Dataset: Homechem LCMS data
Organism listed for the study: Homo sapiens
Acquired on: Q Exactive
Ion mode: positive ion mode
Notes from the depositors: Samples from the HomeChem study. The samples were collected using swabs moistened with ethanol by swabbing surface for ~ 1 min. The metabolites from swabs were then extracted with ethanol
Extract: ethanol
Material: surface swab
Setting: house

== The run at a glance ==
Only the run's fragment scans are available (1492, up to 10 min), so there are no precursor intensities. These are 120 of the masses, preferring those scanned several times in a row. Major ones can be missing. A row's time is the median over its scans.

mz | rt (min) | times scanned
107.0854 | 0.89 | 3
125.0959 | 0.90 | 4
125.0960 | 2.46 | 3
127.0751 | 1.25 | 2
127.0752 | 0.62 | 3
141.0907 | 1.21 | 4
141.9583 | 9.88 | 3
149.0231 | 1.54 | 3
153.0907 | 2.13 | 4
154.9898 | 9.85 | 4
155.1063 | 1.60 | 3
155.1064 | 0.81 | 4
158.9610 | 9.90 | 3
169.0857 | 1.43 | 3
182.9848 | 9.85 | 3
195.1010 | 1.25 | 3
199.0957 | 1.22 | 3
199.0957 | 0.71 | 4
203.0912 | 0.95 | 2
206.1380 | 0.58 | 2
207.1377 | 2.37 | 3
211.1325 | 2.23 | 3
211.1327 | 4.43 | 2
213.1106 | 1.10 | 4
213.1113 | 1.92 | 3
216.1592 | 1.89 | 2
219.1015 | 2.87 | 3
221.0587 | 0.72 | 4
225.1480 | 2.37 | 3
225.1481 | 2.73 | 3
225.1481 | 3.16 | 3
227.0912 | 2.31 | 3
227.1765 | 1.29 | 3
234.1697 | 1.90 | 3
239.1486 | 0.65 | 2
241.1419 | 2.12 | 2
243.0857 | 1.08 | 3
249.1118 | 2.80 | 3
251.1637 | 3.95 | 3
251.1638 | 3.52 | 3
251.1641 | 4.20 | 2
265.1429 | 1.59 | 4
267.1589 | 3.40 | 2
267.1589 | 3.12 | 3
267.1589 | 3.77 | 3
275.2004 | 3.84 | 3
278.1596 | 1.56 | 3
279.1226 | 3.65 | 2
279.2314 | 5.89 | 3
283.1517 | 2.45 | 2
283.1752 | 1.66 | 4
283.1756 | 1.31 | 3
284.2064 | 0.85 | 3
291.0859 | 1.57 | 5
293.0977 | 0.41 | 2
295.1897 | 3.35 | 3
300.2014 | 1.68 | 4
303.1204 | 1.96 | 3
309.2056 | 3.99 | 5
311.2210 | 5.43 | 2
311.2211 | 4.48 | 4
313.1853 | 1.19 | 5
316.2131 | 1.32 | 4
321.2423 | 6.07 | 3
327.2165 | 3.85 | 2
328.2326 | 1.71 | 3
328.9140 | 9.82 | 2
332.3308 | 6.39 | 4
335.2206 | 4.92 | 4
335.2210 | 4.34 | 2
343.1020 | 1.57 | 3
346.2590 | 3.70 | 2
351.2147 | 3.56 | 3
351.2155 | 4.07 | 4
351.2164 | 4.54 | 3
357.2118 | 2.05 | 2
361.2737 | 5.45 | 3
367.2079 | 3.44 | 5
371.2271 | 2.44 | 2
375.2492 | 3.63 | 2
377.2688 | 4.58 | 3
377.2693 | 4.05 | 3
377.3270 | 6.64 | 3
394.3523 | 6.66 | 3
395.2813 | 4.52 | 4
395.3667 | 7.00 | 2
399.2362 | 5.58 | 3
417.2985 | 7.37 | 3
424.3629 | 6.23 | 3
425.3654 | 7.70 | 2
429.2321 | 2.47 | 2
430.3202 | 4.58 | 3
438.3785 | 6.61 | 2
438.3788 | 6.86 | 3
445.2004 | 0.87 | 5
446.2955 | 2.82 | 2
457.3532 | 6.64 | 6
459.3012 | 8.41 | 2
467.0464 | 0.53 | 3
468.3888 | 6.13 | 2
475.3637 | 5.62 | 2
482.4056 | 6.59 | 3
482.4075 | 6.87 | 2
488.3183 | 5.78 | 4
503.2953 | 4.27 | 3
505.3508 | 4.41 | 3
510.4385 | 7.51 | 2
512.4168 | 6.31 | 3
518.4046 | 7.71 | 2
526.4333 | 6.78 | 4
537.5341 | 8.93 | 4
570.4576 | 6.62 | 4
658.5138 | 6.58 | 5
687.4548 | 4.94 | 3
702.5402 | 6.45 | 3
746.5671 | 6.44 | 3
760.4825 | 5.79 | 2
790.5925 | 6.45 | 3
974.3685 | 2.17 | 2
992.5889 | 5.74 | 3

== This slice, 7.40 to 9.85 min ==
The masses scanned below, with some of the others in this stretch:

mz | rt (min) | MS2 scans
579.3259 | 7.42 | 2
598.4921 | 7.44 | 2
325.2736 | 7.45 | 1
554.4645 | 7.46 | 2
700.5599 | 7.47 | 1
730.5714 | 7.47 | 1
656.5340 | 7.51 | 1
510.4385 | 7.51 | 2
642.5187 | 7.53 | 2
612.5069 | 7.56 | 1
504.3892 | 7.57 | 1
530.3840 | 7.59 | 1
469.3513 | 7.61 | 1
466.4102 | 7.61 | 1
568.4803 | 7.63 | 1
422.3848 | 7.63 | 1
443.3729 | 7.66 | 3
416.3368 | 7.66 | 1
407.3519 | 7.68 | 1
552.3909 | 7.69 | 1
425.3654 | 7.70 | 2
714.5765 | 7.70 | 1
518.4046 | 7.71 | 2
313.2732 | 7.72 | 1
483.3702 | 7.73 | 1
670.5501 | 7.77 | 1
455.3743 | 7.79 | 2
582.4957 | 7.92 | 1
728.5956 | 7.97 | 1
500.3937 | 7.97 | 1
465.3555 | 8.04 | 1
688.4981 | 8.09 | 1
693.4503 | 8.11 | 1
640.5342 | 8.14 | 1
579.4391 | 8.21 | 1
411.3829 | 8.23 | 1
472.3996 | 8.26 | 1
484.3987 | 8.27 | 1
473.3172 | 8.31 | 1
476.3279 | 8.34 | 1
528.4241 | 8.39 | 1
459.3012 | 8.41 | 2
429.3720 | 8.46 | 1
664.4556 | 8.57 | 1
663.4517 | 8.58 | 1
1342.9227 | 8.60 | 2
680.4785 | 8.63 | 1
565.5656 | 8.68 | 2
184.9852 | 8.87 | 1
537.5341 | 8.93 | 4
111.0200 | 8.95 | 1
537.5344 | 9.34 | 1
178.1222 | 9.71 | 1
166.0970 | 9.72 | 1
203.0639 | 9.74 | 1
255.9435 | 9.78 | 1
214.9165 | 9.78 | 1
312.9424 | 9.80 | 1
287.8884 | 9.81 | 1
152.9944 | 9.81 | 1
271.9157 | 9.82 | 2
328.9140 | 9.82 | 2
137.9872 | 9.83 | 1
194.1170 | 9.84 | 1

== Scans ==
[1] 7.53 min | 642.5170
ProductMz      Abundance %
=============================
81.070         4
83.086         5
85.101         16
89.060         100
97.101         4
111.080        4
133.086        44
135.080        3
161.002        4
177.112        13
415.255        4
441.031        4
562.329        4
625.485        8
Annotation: Ion C33H72NO10+, likely [M+NH4]+ of C33H68O10; structure open. A better scan would help confirm this. Estimated probability 0.71.
Peak assignments: 83.086 C6H11+; 85.101 C6H13+; 89.060 C4H9O2+; 97.101 C7H13+; 133.086 C6H13O3+; 177.112 C8H17O4+; 625.485 C33H69O10+
Ranked candidates for C33H68O10 [M+NH4]+: CCCCCCCCCCCCCCCOCCOCCOCCOCCOCCOCCOCCOCCOCCO: 29%; none of these: 71%

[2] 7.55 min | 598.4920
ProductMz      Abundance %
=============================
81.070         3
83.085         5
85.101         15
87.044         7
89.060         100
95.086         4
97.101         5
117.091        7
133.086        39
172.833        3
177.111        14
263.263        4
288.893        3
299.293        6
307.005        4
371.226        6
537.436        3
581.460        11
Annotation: [M+NH4]+ of C31H64O9; a weak lead is CCCCCCCCCCCCCCCOCCOCCOCCOCCOCCOCCOCCOCCO or something close to it. Estimated probability 0.67. Likely class: Organooxygen compounds.
Peak assignments: 83.085 C6H11+; 85.101 C6H13+; 87.044 C4H7O2+; 97.101 C7H13+; 117.091 C6H13O2+; 299.293 C19H39O2+; 371.226 C16H35O9+; 581.460 C31H65O9+

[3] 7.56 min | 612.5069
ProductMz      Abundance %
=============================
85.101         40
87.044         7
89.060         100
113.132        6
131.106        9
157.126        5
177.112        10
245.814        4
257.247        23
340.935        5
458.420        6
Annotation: Tentative composition C32H70NO9+. A better scan would help confirm this. Estimated probability 0.57.
Peak assignments: 85.101 C6H13+; 87.044 C4H7O2+; 113.132 C8H17+; 131.106 C7H15O2+; 257.247 C16H33O2+
Ranked candidates for C32H66O9 [M+NH4]+: CCCCCCCCCCCCCOCCOCCOCCOCCOCCOCCOCCOCCOC(C)C: 11%; CCCCCCCCCCCCCOCC(C)OCC(C)OCC(C)OCCOCCOCCOCCOCCO: 10%; none of these: 79%

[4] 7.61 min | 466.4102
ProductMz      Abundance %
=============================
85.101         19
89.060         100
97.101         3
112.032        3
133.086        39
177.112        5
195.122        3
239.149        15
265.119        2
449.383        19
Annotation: [M+NH4]+ of C25H52O6; a weak lead is CCCCCCCCCCCCCCCOCCOCCOCCOCCOCCO or something close to it. Estimated probability 0.53. Likely class: Organooxygen compounds.
Peak assignments: 85.101 C6H13+; 239.149 C10H23O6+; 449.383 C25H53O6+

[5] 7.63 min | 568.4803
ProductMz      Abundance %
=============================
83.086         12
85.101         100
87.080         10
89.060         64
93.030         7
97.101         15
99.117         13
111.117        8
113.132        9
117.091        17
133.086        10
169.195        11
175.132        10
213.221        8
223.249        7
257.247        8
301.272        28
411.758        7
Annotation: [M+NH4]+ of C30H62O8; a weak lead is CCCCCCCCCCCCOCC(C)OCC(C)OCC(C)OCC(C)OCCOCCOCCO or something close to it. Estimated probability 0.52.
Peak assignments: 83.086 C6H11+; 85.101 C6H13+; 87.080 C5H11O+; 97.101 C7H13+; 99.117 C7H15+; 111.117 C8H15+; 113.132 C8H17+; 117.091 C6H13O2+; 169.195 C12H25+; 175.132 C9H19O3+; 213.221 C14H29O+; 257.247 C16H33O2+; 301.272 C18H37O3+

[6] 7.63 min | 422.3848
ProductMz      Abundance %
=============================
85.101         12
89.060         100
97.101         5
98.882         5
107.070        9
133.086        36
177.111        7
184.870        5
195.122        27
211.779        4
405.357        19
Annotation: [M+NH4]+ of C23H48O5; a weak lead is 2-[2-[2-(2-pentadecoxyethoxy)ethoxy]ethoxy]ethanol, CCCCCCCCCCCCCCCOCCOCCOCCOCCO or something close to it. Estimated probability 0.69.
Peak assignments: 85.101 C6H13+; 97.101 C7H13+; 107.070 C4H11O3+; 195.122 C8H19O5+; 405.357 C23H49O5+

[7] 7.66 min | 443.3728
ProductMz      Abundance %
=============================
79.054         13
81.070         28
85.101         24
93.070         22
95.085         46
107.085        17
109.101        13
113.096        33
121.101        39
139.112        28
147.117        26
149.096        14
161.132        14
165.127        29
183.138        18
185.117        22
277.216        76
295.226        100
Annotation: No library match. Candidate ion formulas, none certain: C26H51O5+ 0.60. If right, neutral C26H50O5, [M+H]+. Under C26H51O5+: assigned ions: 185.117 C10H17O3+, 183.138 C11H19O2+, 165.127 C11H17O+, 161.132 C12H17+, 149.096 C10H13O+, 147.117 C11H15+, 139.112 C9H15O+, 121.101 C9H13+, 113.096 C7H13O+, 109.101 C8H13+, 107.085 C8H11+, 95.085 C7H11+, 93.070 C7H9+, 85.101 C6H13+, 81.070 C6H9+, 79.054 C6H7+.

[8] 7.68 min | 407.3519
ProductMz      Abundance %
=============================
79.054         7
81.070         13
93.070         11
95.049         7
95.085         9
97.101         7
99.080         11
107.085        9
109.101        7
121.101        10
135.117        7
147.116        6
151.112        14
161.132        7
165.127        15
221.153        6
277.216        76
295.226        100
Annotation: Tentative composition C26H47O3+. Estimated probability 0.56.
Peak assignments: 79.054 C6H7+; 81.070 C6H9+; 93.070 C7H9+; 95.049 C6H7O+; 95.085 C7H11+; 97.101 C7H13+; 99.080 C6H11O+; 107.085 C8H11+; 109.101 C8H13+; 121.101 C9H13+; 135.117 C10H15+; 147.116 C11H15+; 151.112 C10H15O+; 161.132 C12H17+; 165.127 C11H17O+; 221.153 C14H21O2+; 277.216 C18H29O2+; 295.226 C18H31O3+

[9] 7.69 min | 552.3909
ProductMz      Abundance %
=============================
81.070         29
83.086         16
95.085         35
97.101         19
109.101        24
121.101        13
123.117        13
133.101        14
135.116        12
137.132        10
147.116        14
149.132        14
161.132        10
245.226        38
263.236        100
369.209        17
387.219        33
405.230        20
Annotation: Tentative composition C31H54NO7+. The call may need more than this one scan. Estimated probability 0.58.
Peak assignments: 81.070 C6H9+; 83.086 C6H11+; 95.085 C7H11+; 97.101 C7H13+; 109.101 C8H13+; 121.101 C9H13+; 123.117 C9H15+; 133.101 C10H13+; 135.116 C10H15+; 137.132 C10H17+; 147.116 C11H15+; 149.132 C11H17+; 161.132 C12H17+; 245.226 C18H29+; 263.236 C18H31O+

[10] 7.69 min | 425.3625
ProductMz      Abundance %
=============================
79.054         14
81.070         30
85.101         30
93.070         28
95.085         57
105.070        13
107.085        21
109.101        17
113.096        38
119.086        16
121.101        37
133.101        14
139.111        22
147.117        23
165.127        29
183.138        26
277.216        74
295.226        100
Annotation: Formula C26H48O4 ([M+H]+), rings plus double bonds: 3. No structure assigned.
Peak assignments: 79.054 C6H7+; 81.070 C6H9+; 85.101 C6H13+; 93.070 C7H9+; 95.085 C7H11+; 105.070 C8H9+; 107.085 C8H11+; 109.101 C8H13+; 113.096 C7H13O+; 119.086 C9H11+; 121.101 C9H13+; 133.101 C10H13+; 139.111 C9H15O+; 147.117 C11H15+; 165.127 C11H17O+; 183.138 C11H19O2+; 295.226 C18H31O3+

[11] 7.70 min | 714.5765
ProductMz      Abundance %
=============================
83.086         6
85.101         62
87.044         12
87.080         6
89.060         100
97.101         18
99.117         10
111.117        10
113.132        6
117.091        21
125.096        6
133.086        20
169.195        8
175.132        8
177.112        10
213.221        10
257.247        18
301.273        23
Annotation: [M+NH4]+ of C37H76O11; a weak lead is CCCCCCCCCCCCCCCCCOCCOCCOCCOCCOCCOCCOCCOCCOCCOCCO or something close to it. Estimated probability 0.51.
Peak assignments: 83.086 C6H11+; 85.101 C6H13+; 87.044 C4H7O2+; 87.080 C5H11O+; 97.101 C7H13+; 99.117 C7H15+; 111.117 C8H15+; 113.132 C8H17+; 117.091 C6H13O2+; 125.096 C8H13O+; 169.195 C12H25+; 175.132 C9H19O3+; 213.221 C14H29O+; 257.247 C16H33O2+; 301.273 C18H37O3+

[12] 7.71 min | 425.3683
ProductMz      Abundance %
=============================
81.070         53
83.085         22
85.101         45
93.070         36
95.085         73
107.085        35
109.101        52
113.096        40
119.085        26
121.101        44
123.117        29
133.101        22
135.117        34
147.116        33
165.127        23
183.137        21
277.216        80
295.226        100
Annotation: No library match. No confident formula. Fragments with one fitting formula: 165.127 C11H17O+, 147.116 C11H15+, 135.117 C10H15+, 133.101 C10H13+, 123.117 C9H15+, 121.101 C9H13+, 119.085 C9H11+, 113.096 C7H13O+, 109.101 C8H13+, 107.085 C8H11+, 95.085 C7H11+, 93.070 C7H9+, 85.101 C6H13+, 83.085 C6H11+, 81.070 C6H9+.

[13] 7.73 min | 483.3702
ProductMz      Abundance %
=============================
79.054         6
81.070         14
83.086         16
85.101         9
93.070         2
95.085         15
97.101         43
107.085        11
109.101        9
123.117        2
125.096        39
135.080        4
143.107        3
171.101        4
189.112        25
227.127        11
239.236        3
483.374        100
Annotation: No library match. No confident formula. Fragments with one fitting formula: 143.107 C8H15O2+, 135.080 C9H11O+, 125.096 C8H13O+, 109.101 C8H13+, 107.085 C8H11+, 97.101 C7H13+, 95.085 C7H11+, 85.101 C6H13+, 83.086 C6H11+, 81.070 C6H9+, 79.054 C6H7+.

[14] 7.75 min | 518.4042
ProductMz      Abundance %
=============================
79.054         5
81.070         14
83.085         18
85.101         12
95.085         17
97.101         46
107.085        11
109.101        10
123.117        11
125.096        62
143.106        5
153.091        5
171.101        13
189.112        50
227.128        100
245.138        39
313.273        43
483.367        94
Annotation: Tentative composition C28H56NO7+.
Peak assignments: 79.054 C6H7+; 81.070 C6H9+; 83.085 C6H11+; 85.101 C6H13+; 95.085 C7H11+; 97.101 C7H13+; 107.085 C8H11+; 109.101 C8H13+; 123.117 C9H15+; 125.096 C8H13O+; 143.106 C8H15O2+; 153.091 C9H13O2+; 171.101 C9H15O3+; 189.112 C9H17O4+; 227.128 C12H19O4+; 245.138 C12H21O5+; 313.273 C19H37O3+; 483.367 C28H51O6+

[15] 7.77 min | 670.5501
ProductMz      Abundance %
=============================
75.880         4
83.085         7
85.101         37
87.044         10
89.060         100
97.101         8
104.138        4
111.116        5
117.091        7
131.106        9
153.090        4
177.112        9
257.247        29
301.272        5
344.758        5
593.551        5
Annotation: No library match. Candidate ion formulas, none certain: C39H77NO5P+ 0.14. Fragments with one fitting formula: 117.091 C6H13O2+, 111.116 C8H15+, 97.101 C7H13+, 89.060 C4H9O2+, 87.044 C4H7O2+, 85.101 C6H13+, 83.085 C6H11+. Possible markers: 89.060 (polyethylene glycol unit).

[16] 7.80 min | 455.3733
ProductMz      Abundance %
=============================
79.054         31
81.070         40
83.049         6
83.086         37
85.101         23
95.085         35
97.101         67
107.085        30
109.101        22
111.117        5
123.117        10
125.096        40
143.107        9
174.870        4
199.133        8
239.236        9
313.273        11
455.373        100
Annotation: Tentative composition C27H51O5+. Another ion of the same compound would help confirm this. Estimated probability 0.57.
Peak assignments: 79.054 C6H7+; 81.070 C6H9+; 83.049 C5H7O+; 83.086 C6H11+; 85.101 C6H13+; 95.085 C7H11+; 97.101 C7H13+; 107.085 C8H11+; 109.101 C8H13+; 111.117 C8H15+; 123.117 C9H15+; 125.096 C8H13O+; 143.107 C8H15O2+; 199.133 C11H19O3+; 239.236 C16H31O+; 313.273 C19H37O3+; 455.373 C27H51O5+ (precursor)

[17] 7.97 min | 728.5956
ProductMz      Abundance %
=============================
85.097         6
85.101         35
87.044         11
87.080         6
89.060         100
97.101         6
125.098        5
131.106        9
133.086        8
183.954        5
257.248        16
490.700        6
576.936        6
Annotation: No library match. Candidate ion formulas, none certain: C42H83NO6P+ 0.68. If right, neutral C42H82NO6P, [M+H]+. Under C42H83NO6P+: assigned product ions: 257.248 C16H33O2+, 131.106 C7H15O2+, 97.101 C7H13+, 87.080 C5H11O+, 87.044 C4H7O2+, 85.101 C6H13+.

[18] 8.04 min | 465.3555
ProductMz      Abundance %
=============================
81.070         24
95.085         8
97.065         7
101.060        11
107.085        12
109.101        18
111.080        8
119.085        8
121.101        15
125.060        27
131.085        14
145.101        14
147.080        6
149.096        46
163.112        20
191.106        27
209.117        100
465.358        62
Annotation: Tentative composition C28H49O5+. A better scan would help confirm this. Estimated probability 0.86.
Peak assignments: 81.070 C6H9+; 95.085 C7H11+; 97.065 C6H9O+; 101.060 C5H9O2+; 107.085 C8H11+; 109.101 C8H13+; 111.080 C7H11O+; 119.085 C9H11+; 121.101 C9H13+; 125.060 C7H9O2+; 131.085 C10H11+; 145.101 C11H13+; 147.080 C10H11O+; 149.096 C10H13O+; 163.112 C11H15O+; 191.106 C12H15O2+; 209.117 C12H17O3+; 465.358 C28H49O5+ (precursor)

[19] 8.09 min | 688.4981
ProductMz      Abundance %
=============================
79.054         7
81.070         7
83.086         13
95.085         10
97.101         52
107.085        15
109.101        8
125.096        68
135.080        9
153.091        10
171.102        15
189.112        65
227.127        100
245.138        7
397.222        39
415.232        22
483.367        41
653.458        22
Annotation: Tentative composition C37H70NO10+.
Peak assignments: 79.054 C6H7+; 81.070 C6H9+; 83.086 C6H11+; 95.085 C7H11+; 97.101 C7H13+; 107.085 C8H11+; 109.101 C8H13+; 125.096 C8H13O+; 135.080 C9H11O+; 153.091 C9H13O2+; 171.102 C9H15O3+; 189.112 C9H17O4+; 227.127 C12H19O4+; 245.138 C12H21O5+; 415.232 C21H35O8+; 483.367 C28H51O6+; 653.458 C37H65O9+

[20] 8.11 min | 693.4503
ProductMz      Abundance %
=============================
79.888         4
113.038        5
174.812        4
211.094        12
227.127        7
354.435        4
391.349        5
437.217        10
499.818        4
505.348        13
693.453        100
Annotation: Tentative composition C37H66NaO10+.
Peak assignments: 113.038 C9H5+; 211.094 C9H16NaO4+; 227.127 C12H19O4+; 505.348 C28H50NaO6+; 693.453 C37H66NaO10+ (precursor)

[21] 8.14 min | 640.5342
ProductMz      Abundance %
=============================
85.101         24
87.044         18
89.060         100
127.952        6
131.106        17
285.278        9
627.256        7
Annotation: Ion C34H74NO9+, likely [M+NH4]+ of C34H70O9; structure open. Estimated probability 0.95.
Peak assignments: 85.101 C6H13+; 87.044 C4H7O2+; 131.106 C7H15O2+; 285.278 C18H37O2+
Ranked candidates for C34H70O9 [M+NH4]+: CCCCCCCCCCCCCCCOCCOCCOCCOCCOCCOCCOCCOCCOC(C)C: 22%; CCCCCCCCCCCCCCCCCCOCCOCCOCCOCCOCCOCCOCCOCCO: 13%; CCCCCCCCCCCCOCCOCCOCCOCCOCCOCCOCCOCCOCCCCCC: 3%; none of these: 62%

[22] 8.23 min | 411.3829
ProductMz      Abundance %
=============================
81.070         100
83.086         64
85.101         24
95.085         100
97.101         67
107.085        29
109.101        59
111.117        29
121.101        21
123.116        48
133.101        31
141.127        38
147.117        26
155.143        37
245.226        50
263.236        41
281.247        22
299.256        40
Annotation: Ion C26H51O3+, likely [M+H]+ of C26H50O3; structure open. Estimated probability 0.76.
Peak assignments: 81.070 C6H9+; 83.086 C6H11+; 85.101 C6H13+; 95.085 C7H11+; 97.101 C7H13+; 107.085 C8H11+; 109.101 C8H13+; 111.117 C8H15+; 121.101 C9H13+; 123.116 C9H15+; 133.101 C10H13+; 141.127 C9H17O+; 147.117 C11H15+; 155.143 C10H19O+; 281.247 C18H33O2+; 299.256 C18H35O3+

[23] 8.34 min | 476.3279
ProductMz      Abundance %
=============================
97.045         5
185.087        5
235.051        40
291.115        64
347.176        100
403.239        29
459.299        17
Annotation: [M+NH4]+ of C28H43O3P; best candidate, uncertain: bis(2,4-ditert-butylphenyl) hydrogen phosphite, CC(C)(C)c1ccc(OP(O)Oc2ccc(C(C)(C)C)cc2C(C)(C)C)c(C(C)(C)C)c1. Estimated probability 0.57.
Peak assignments: 235.051 C12H12O3P+; 291.115 C16H20O3P+; 347.176 C20H28O3P+; 403.239 C24H36O3P+
Ranked candidates for C28H43O3P [M+NH4]+: bis(2,4-ditert-butylphenyl) hydrogen phosphite, CC(C)(C)c1ccc(OP(O)Oc2ccc(C(C)(C)C)cc2C(C)(C)C)c(C(C)(C)C)c1: 57%; none of these: 43%

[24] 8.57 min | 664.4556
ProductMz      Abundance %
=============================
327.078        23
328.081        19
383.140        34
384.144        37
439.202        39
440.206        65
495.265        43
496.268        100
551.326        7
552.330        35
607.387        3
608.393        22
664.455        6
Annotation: Tentative composition C42H64O4P+. What was isolated is the M+1 isotope of that ion.

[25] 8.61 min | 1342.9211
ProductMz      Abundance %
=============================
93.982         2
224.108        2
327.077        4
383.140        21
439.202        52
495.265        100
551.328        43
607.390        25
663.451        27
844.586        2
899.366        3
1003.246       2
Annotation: [2M+NH4]+ of C42H63O4P; best candidate, uncertain: Tris(2,4-di-tert-butylphenyl)phosphate, CC(C)(C)c1ccc(OP(=O)(Oc2ccc(C(C)(C)C)cc2C(C)(C)C)Oc2ccc(C(C)(C)C)cc2C(C)(C)C)c(C(C)(C)C)c1. Another ion of the same compound would help confirm this. Estimated probability 0.63.
Peak assignments: 383.140 C22H24O4P+

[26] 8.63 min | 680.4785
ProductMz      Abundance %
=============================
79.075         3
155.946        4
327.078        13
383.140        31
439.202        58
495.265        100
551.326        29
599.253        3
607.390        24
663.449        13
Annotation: Comes out with scan 25, and together they fit one molecule, C42H63O4P, as [2M+NH4]+ there and [M+NH4]+ here. [M+NH4]+ of C42H63O4P, probably Tris(2,4-di-tert-butylphenyl)phosphate, CC(C)(C)c1ccc(OP(=O)(Oc2ccc(C(C)(C)C)cc2C(C)(C)C)Oc2ccc(C(C)(C)C)cc2C(C)(C)C)c(C(C)(C)C)c1. Estimated probability 0.84.
Peak assignments: 327.078 C18H16O4P+; 383.140 C22H24O4P+; 439.202 C26H32O4P+; 495.265 C30H40O4P+; 551.326 C34H48O4P+; 607.390 C38H56O4P+
Ranked candidates for C42H63O4P [M+NH4]+: Tris(2,4-di-tert-butylphenyl)phosphate, CC(C)(C)c1ccc(OP(=O)(Oc2ccc(C(C)(C)C)cc2C(C)(C)C)Oc2ccc(C(C)(C)C)cc2C(C)(C)C)c(C(C)(C)C)c1: 84%; none of these: 16%

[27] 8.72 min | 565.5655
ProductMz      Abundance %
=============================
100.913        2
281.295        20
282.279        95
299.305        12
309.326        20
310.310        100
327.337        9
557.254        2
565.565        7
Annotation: Likely N-[2-(hexadecanoylamino)ethyl]octadecanamide, CCCCCCCCCCCCCCCCCC(=O)NCCNC(=O)CCCCCCCCCCCCCCC or a close isomer (C36H72N2O2, [M+H]+). Estimated probability 0.73. Likely class: Fatty Acyls.
Peak assignments: 281.295 C18H37N2+; 282.279 C18H36NO+; 299.305 C18H39N2O+; 309.326 C20H41N2+; 310.310 C20H40NO+; 327.337 C20H43N2O+; 565.565 C36H73N2O2+ (precursor)

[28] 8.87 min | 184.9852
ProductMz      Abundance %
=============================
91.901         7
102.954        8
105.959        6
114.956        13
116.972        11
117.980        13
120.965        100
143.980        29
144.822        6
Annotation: Likely inorganic or metal-containing ion. Estimated probability 0.80.

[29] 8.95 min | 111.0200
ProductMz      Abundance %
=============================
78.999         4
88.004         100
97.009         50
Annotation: Tentative composition C2H8O3P+. A better scan would help confirm this. Much of the strong signal is not assigned to this ion.

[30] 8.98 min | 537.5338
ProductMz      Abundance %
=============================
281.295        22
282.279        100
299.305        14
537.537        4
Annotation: Likely N-[2-(hexadecanoylamino)ethyl]hexadecanamide, CCCCCCCCCCCCCCCC(=O)NCCNC(=O)CCCCCCCCCCCCCCC or a close isomer (C34H68N2O2, [M+H]+). Estimated probability 0.73.
Peak assignments: 281.295 C18H37N2+; 282.279 C18H36NO+; 299.305 C18H39N2O+; 537.537 C34H69N2O2+ (precursor)

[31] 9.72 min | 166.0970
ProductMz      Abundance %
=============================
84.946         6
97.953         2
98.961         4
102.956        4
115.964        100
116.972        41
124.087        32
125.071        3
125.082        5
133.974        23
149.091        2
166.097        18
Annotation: Tentative composition C8H12N3O+. A better scan would help confirm this. Much of the strong signal is not assigned to this ion.

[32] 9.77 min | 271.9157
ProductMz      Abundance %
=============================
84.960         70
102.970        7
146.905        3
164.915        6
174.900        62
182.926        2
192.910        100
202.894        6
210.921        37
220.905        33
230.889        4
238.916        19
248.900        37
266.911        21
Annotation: Likely inorganic or metal-containing ion. Estimated probability 0.80.

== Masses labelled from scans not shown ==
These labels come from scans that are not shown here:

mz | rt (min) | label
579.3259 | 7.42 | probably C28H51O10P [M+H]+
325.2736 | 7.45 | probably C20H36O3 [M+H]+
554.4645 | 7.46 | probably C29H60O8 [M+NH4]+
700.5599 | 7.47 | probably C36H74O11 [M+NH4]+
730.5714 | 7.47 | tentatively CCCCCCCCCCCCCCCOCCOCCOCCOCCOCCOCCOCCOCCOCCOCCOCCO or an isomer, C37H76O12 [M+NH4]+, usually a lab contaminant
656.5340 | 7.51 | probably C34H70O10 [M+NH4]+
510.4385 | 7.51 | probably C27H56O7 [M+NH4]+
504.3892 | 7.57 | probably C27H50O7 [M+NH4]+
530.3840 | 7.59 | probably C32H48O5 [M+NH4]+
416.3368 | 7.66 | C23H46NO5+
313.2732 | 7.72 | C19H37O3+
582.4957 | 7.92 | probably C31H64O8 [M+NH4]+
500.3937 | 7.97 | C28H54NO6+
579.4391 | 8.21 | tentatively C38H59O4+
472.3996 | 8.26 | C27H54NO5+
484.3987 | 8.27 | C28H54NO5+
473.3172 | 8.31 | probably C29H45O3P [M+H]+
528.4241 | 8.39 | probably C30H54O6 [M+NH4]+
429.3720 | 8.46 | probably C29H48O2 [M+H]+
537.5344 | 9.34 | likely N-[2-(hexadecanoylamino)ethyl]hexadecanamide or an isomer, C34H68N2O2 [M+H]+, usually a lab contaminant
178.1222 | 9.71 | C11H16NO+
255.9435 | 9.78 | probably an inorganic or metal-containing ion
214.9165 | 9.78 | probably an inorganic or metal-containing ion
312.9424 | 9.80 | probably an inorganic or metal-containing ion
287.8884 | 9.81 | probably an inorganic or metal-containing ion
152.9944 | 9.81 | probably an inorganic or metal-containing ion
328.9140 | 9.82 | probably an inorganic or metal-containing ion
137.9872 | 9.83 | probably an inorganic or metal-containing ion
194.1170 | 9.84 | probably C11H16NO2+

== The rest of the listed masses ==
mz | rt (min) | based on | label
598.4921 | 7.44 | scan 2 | tentatively CCCCCCCCCCCCCCCOCCOCCOCCOCCOCCOCCOCCOCCO or an isomer, C31H64O9 [M+NH4]+, usually a lab contaminant
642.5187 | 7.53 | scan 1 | probably C33H68O10 [M+NH4]+
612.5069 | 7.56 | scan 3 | tentatively C32H70NO9+
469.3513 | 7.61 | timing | probably [M+H-H2O]+ of the molecule that gives 504.3892 (C27H50O7)
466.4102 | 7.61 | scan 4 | tentatively CCCCCCCCCCCCCCCOCCOCCOCCOCCOCCO or an isomer, C25H52O6 [M+NH4]+, usually a lab contaminant
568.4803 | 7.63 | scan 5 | tentatively CCCCCCCCCCCCOCC(C)OCC(C)OCC(C)OCC(C)OCCOCCOCCO or an isomer, C30H62O8 [M+NH4]+, usually a lab contaminant
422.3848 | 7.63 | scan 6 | tentatively 2-[2-[2-(2-pentadecoxyethoxy)ethoxy]ethoxy]ethanol or an isomer, C23H48O5 [M+NH4]+, usually a lab contaminant
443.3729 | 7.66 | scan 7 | no label
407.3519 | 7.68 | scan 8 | tentatively C26H47O3+
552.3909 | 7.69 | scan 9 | tentatively C31H54NO7+
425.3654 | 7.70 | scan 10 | probably C26H48O4 [M+H]+
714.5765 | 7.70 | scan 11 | tentatively CCCCCCCCCCCCCCCCCOCCOCCOCCOCCOCCOCCOCCOCCOCCOCCO or an isomer, C37H76O11 [M+NH4]+, usually a lab contaminant
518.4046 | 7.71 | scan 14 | tentatively C28H56NO7+
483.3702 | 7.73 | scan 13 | no label
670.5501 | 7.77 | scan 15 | no label
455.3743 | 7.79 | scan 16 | tentatively C27H51O5+
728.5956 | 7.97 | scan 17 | no label
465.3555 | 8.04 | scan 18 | tentatively C28H49O5+
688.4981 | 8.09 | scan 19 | tentatively C37H70NO10+
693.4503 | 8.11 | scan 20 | tentatively C37H66NaO10+
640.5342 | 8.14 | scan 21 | probably C34H70O9 [M+NH4]+
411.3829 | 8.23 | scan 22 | probably C26H50O3 [M+H]+
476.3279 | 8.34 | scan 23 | tentatively bis(2,4-ditert-butylphenyl) hydrogen phosphite, C28H43O3P [M+NH4]+, usually a lab contaminant
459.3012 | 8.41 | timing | probably [M+H]+ of the molecule that gives 476.3279 (C28H43O3P), usually a lab contaminant
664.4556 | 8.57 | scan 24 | perhaps an isotope peak of C42H64O4P+
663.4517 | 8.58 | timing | probably [M+H]+ of the molecule that gives 680.4785 (likely Tris(2,4-di-tert-butylphenyl)phosphate), usually a lab contaminant
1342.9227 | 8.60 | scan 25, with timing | probably [2M+NH4]+ of the molecule that gives 680.4785 (likely Tris(2,4-di-tert-butylphenyl)phosphate), usually a lab contaminant
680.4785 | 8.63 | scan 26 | likely Tris(2,4-di-tert-butylphenyl)phosphate, C42H63O4P [M+NH4]+, usually a lab contaminant
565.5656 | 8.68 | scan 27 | likely N-[2-(hexadecanoylamino)ethyl]octadecanamide or an isomer, C36H72N2O2 [M+H]+, usually a lab contaminant
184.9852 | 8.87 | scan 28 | probably an inorganic or metal-containing ion
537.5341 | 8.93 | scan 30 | likely N-[2-(hexadecanoylamino)ethyl]hexadecanamide or an isomer, C34H68N2O2 [M+H]+, usually a lab contaminant
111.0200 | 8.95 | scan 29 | tentatively C2H8O3P+ (the spectrum may be mixed)
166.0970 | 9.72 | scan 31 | tentatively C8H12N3O+ (the spectrum may be mixed)
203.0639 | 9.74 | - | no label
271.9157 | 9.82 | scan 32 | probably an inorganic or metal-containing ion

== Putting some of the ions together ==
- At 7.57 min, 2 masses probably come from one molecule, C27H50O7: 504.3892 [M+NH4]+ and 469.3513 [M+H-H2O]+.
- At 8.34 min, 2 masses probably come from one molecule, tentatively bis(2,4-ditert-butylphenyl) hydrogen phosphite (C28H43O3P), usually a lab contaminant: 476.3279 [M+NH4]+ and 459.3012 [M+H]+.
- At 8.63 min, 3 masses probably come from one molecule, likely Tris(2,4-di-tert-butylphenyl)phosphate (C42H63O4P), usually a lab contaminant: 680.4785 [M+NH4]+, 663.4517 [M+H]+ and 1342.9227 [2M+NH4]+.